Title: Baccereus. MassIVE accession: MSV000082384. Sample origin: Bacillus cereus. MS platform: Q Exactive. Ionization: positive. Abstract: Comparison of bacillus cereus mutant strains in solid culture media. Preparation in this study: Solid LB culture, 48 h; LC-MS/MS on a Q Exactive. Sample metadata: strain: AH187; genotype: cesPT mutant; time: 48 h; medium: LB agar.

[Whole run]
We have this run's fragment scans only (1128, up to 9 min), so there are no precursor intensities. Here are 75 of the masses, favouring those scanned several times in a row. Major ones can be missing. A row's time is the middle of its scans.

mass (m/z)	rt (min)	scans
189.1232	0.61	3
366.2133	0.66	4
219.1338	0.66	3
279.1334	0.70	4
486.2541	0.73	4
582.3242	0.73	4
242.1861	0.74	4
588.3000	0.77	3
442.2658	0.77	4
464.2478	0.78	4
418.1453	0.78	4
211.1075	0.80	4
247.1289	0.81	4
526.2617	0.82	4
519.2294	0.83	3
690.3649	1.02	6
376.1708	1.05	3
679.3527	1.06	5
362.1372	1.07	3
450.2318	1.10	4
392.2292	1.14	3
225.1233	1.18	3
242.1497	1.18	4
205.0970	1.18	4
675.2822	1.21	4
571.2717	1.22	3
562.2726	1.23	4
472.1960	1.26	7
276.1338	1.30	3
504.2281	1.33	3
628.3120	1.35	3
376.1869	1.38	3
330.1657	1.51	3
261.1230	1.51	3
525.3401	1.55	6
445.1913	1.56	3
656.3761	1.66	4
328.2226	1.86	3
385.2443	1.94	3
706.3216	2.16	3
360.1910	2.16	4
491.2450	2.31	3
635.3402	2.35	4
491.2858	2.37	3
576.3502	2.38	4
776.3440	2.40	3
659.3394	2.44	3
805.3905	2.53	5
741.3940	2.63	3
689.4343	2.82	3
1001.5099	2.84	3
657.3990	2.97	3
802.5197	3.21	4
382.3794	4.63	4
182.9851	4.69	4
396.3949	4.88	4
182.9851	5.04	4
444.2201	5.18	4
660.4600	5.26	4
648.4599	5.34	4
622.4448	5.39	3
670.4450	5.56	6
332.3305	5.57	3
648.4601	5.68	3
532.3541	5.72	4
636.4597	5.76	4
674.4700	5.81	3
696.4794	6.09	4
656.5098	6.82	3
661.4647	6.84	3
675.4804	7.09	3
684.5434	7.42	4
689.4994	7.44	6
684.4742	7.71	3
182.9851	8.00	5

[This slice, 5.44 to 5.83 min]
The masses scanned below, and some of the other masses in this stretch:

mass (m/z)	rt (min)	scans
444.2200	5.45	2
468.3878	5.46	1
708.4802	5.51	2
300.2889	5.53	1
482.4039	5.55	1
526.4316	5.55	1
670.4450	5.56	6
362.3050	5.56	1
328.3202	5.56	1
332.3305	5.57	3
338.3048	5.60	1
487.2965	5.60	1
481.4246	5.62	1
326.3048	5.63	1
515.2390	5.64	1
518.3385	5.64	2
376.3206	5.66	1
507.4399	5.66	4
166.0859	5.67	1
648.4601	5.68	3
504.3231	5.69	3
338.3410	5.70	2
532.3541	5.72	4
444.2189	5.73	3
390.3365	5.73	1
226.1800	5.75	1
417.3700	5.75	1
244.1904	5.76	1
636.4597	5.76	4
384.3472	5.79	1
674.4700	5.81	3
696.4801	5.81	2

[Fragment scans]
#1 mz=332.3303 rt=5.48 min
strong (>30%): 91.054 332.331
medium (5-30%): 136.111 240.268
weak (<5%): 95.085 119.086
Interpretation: Ion formula C23H42N+; adduct and structure open. Class: Benzene and substituted derivatives.
Peak formulas, by exact mass: 91.054 = C7H7+; 119.086 = C9H11+; 136.111 = C9H14N+ loss of C14H28; 240.268 = C16H34N+ loss of C7H8; 332.331 = C23H42N+ (precursor)

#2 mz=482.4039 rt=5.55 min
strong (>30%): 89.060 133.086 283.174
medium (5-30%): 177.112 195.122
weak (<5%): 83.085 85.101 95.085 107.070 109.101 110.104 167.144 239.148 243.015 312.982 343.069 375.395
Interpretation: C25H56NO7+; most likely C25H52O7 as [M+NH4]+. No structure assigned. Class: Organooxygen compounds.
Peak formulas, by exact mass: 195.122 = C8H19O5+; 283.174 = C12H27O7+ loss of C13H29N
Possible structures for C25H52O7 [M+NH4]+ (probability): CCCCCCCCCCCCCOCCOCCOCCOCCOCCOCCO 28%; CCCCCCCCCCCC(C)OCCOCCOCCOCCOCCOCCO (in silico) 6%; other 66%

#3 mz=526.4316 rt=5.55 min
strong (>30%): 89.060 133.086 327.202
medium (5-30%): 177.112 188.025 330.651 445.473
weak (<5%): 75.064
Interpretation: C27H60NO8+; most likely C27H56O8 as [M+NH4]+. No structure assigned. Class: Organooxygen compounds.
Peak formulas, by exact mass: 327.202 = C14H31O8+ loss of C13H29N
Possible structures for C27H56O8 [M+NH4]+ (probability): CCCCCCCCCCCCCOCCOCCOCCOCCOCCOCCOCCO 19%; CCCCCCCCCCCC(C)OCCOCCOCCOCCOCCOCCOCCO (in silico) 10%; other 71%

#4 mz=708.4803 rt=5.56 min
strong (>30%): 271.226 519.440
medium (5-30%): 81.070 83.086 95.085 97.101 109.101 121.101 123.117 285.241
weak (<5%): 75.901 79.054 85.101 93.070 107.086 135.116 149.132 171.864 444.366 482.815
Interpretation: PG 30:2, C36H67O10P, [M+NH4]+; phosphatidylglycerol (or its isomer BMP) by its class-specific fragments.
Peak formulas, by exact mass: 81.070 = C6H9+; 83.086 = C6H11+; 95.085 = C7H11+; 97.101 = C7H13+; 109.101 = C8H13+; 121.101 = C9H13+; 123.117 = C9H15+; 135.116 = C10H15+; 271.226 = C16H31O3+; 285.241 = C17H33O3+; 519.440 = C33H59O4+

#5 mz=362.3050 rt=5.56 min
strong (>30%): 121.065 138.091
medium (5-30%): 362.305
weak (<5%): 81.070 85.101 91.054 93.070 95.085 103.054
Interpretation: Ion formula C23H40NO2+; adduct and structure open. Class: Phenols.
Peak formulas, by exact mass: 121.065 = C8H9O+; 138.091 = C8H12NO+; 362.305 = C23H40NO2+ (precursor)

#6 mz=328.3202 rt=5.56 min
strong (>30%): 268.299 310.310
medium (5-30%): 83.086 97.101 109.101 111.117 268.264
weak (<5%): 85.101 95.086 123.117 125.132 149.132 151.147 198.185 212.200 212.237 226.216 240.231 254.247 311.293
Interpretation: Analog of N-(10-hydroxy-10-methylundecyl)acetamide (CC(=O)NCCCCCCCCCC(C)(C)O); mass difference +84.0939, +C6H12. So [M+H]+ of C20H41NO2. The link is tentative.
Peak formulas, by exact mass: 83.086 = C6H11+; 85.101 = C6H13+; 97.101 = C7H13+; 111.117 = C8H15+; 212.200 = C13H26NO+ loss of C7H16O; 226.216 = C14H28NO+ loss of C6H14O; 240.231 = C15H30NO+ loss of C5H12O; 254.247 = C16H32NO+ loss of C4H10O; 268.264 = C17H34NO+ loss of C3H8O; 268.299 = C18H38N+ loss of C2H4O2; 310.310 = C20H40NO+ loss of H2O

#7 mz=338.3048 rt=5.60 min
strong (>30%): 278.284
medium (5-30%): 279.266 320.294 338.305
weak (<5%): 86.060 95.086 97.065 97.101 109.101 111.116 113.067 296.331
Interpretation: Ion formula C21H40NO2+; adduct and structure open.
Peak formulas, by exact mass: 97.101 = C7H13+; 278.284 = C19H36N+ loss of C2H4O2; 279.266 = C19H35O+ loss of C2H5NO; 320.294 = C21H38NO+ loss of H2O; 338.305 = C21H40NO2+ (precursor)

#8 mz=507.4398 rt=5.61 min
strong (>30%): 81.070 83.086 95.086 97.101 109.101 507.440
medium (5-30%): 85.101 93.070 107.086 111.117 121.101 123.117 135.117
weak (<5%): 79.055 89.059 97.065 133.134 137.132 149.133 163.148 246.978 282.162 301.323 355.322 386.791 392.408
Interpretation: C32H59O4+; most likely C32H60O5 as [M+H-H2O]+. No structure assigned. Class: Glycerolipids.
Peak formulas, by exact mass: 79.055 = C6H7+; 81.070 = C6H9+; 83.086 = C6H11+; 85.101 = C6H13+; 93.070 = C7H9+; 95.086 = C7H11+; 97.065 = C6H9O+; 97.101 = C7H13+; 107.086 = C8H11+; 109.101 = C8H13+; 111.117 = C8H15+; 121.101 = C9H13+; 123.117 = C9H15+; 135.117 = C10H15+; 137.132 = C10H17+; 149.133 = C11H17+; 163.148 = C12H19+; 507.440 = C32H59O4+ (precursor)

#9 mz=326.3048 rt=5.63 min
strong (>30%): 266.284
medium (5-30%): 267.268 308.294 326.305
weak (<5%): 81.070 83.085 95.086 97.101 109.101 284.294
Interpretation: C20H40NO2+; most likely C20H39NO2 as [M+H]+. No structure assigned.
Peak formulas, by exact mass: 266.284 = C18H36N+ loss of C2H4O2; 267.268 = C18H35O+ loss of C2H5NO; 308.294 = C20H38NO+ loss of H2O; 326.305 = C20H40NO2+ (precursor)

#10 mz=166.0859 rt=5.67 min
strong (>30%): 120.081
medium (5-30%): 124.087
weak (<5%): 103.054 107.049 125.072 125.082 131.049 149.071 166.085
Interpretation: Best structure, with high confidence: Phenylalanine, NC(Cc1ccccc1)C(=O)O (C9H11NO2, [M+H]+). Class: Carboxylic acids and derivatives.
Peak formulas, by exact mass: 103.054 = C8H7+ loss of CH5NO2; 120.081 = C8H10N+ phenylalanine immonium; 166.085 = C9H12NO2+ (precursor)
Possible structures for C9H11NO2 [M+H]+ (probability): Phenylalanine, NC(Cc1ccccc1)C(=O)O 93%; other 7%

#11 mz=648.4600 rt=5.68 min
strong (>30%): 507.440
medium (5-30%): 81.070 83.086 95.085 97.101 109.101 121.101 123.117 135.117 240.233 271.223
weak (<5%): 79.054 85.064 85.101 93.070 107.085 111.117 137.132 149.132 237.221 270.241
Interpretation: Fragments are those of a phosphatidylethanolamine. Mass fits PE 29:1, C34H66NO8P, as [M+H]+.
Peak formulas, by exact mass: 81.070 = C6H9+; 83.086 = C6H11+; 93.070 = C7H9+; 95.085 = C7H11+; 97.101 = C7H13+; 107.085 = C8H11+; 109.101 = C8H13+; 121.101 = C9H13+; 123.117 = C9H15+; 135.117 = C10H15+; 149.132 = C11H17+; 240.233 = C15H30NO+; 507.440 = C32H59O4+ loss of C2H8NO4P

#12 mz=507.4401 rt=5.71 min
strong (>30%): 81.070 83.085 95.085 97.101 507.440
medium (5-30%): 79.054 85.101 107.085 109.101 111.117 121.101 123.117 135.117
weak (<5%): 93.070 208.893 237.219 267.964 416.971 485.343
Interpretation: Ion formula C32H59O4+; adduct and structure open. Class: Glycerolipids.
Peak formulas, by exact mass: 79.054 = C6H7+; 81.070 = C6H9+; 83.085 = C6H11+; 85.101 = C6H13+; 93.070 = C7H9+; 95.085 = C7H11+; 97.101 = C7H13+; 107.085 = C8H11+; 109.101 = C8H13+; 111.117 = C8H15+; 121.101 = C9H13+; 123.117 = C9H15+; 135.117 = C10H15+; 507.440 = C32H59O4+ (precursor)

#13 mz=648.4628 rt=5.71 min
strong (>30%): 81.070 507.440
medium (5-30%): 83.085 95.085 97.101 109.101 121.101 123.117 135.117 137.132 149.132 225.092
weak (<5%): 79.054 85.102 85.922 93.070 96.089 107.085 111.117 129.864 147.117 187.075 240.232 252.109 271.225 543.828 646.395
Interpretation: phosphatidylethanolamine; PE 29:1; C34H66NO8P; [M+H]+. Sum composition; the individual chains are not resolved.
Peak formulas, by exact mass: 81.070 = C6H9+; 83.085 = C6H11+; 95.085 = C7H11+; 97.101 = C7H13+; 109.101 = C8H13+; 121.101 = C9H13+; 123.117 = C9H15+; 135.117 = C10H15+; 137.132 = C10H17+; 149.132 = C11H17+; 225.092 = C15H13O2+; 507.440 = C32H59O4+ loss of C2H8NO4P

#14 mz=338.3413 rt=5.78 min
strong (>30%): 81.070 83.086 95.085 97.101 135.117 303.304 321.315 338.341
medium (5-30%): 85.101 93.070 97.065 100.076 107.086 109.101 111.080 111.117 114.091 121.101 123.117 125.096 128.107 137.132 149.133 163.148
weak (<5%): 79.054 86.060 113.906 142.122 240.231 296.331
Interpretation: Ion formula C22H44NO+; adduct and structure open. Class: Fatty Acyls.
Peak formulas, by exact mass: 79.054 = C6H7+; 81.070 = C6H9+; 83.086 = C6H11+; 85.101 = C6H13+; 86.060 = C4H8NO+; 93.070 = C7H9+; 95.085 = C7H11+; 97.065 = C6H9O+; 97.101 = C7H13+; 100.076 = C5H10NO+; 107.086 = C8H11+; 109.101 = C8H13+; 111.080 = C7H11O+; 111.117 = C8H15+; 114.091 = C6H12NO+; 121.101 = C9H13+; 123.117 = C9H15+; 125.096 = C8H13O+; 128.107 = C7H14NO+; 135.117 = C10H15+; 137.132 = C10H17+; 142.122 = C8H16NO+ loss of C14H28; 149.133 = C11H17+; 163.148 = C12H19+; 240.231 = C15H30NO+ loss of C7H14; 296.331 = C20H42N+ loss of C2H2O; 303.304 = C22H39+ loss of H2O + NH3; 321.315 = C22H41O+ loss of NH3; 338.341 = C22H44NO+ (precursor)

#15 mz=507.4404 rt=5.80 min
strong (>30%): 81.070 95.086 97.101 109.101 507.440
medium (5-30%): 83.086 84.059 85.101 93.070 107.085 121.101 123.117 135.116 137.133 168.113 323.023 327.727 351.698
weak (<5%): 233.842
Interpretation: Ion formula C32H59O4+; adduct and structure open. Class: Glycerolipids.
Peak formulas, by exact mass: 81.070 = C6H9+; 83.086 = C6H11+; 85.101 = C6H13+; 93.070 = C7H9+; 95.086 = C7H11+; 97.101 = C7H13+; 107.085 = C8H11+; 109.101 = C8H13+; 121.101 = C9H13+; 123.117 = C9H15+; 135.116 = C10H15+; 137.133 = C10H17+; 507.440 = C32H59O4+ (precursor)

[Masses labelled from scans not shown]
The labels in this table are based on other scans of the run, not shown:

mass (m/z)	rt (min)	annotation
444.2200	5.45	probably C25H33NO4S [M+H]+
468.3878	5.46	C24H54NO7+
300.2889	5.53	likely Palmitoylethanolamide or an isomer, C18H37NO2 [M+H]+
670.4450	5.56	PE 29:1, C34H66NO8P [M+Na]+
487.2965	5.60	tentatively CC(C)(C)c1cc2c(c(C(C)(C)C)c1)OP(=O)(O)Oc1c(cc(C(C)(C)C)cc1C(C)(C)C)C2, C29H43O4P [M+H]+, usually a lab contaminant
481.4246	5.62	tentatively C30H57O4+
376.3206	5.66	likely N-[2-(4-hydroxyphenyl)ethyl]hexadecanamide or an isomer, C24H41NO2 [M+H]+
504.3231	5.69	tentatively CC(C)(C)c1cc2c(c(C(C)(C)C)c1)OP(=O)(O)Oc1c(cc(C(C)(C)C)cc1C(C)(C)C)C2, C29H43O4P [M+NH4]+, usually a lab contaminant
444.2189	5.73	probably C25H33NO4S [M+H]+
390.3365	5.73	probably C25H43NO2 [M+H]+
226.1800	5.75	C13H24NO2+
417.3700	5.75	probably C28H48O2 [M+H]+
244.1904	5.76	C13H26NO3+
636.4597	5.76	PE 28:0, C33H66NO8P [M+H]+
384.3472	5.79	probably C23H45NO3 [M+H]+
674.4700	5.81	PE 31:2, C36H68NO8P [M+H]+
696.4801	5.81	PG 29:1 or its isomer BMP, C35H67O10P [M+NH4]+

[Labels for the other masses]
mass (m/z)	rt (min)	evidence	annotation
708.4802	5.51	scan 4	PG 30:2 or its isomer BMP, C36H67O10P [M+NH4]+
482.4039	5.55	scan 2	probably C25H52O7 [M+NH4]+
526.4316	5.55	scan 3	probably C27H56O8 [M+NH4]+
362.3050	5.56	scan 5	C23H40NO2+
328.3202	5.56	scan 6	probably C20H41NO2 [M+H]+
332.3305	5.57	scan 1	C23H42N+
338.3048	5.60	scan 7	C21H40NO2+
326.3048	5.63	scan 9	probably C20H39NO2 [M+H]+
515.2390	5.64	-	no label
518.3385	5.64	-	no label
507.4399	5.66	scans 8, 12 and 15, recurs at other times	probably C32H60O5 [M+H-H2O]+ (perhaps background, or a peak's tail)
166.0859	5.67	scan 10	Phenylalanine, C9H11NO2 [M+H]+
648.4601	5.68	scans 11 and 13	PE 29:1, C34H66NO8P [M+H]+
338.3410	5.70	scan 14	C22H44NO+
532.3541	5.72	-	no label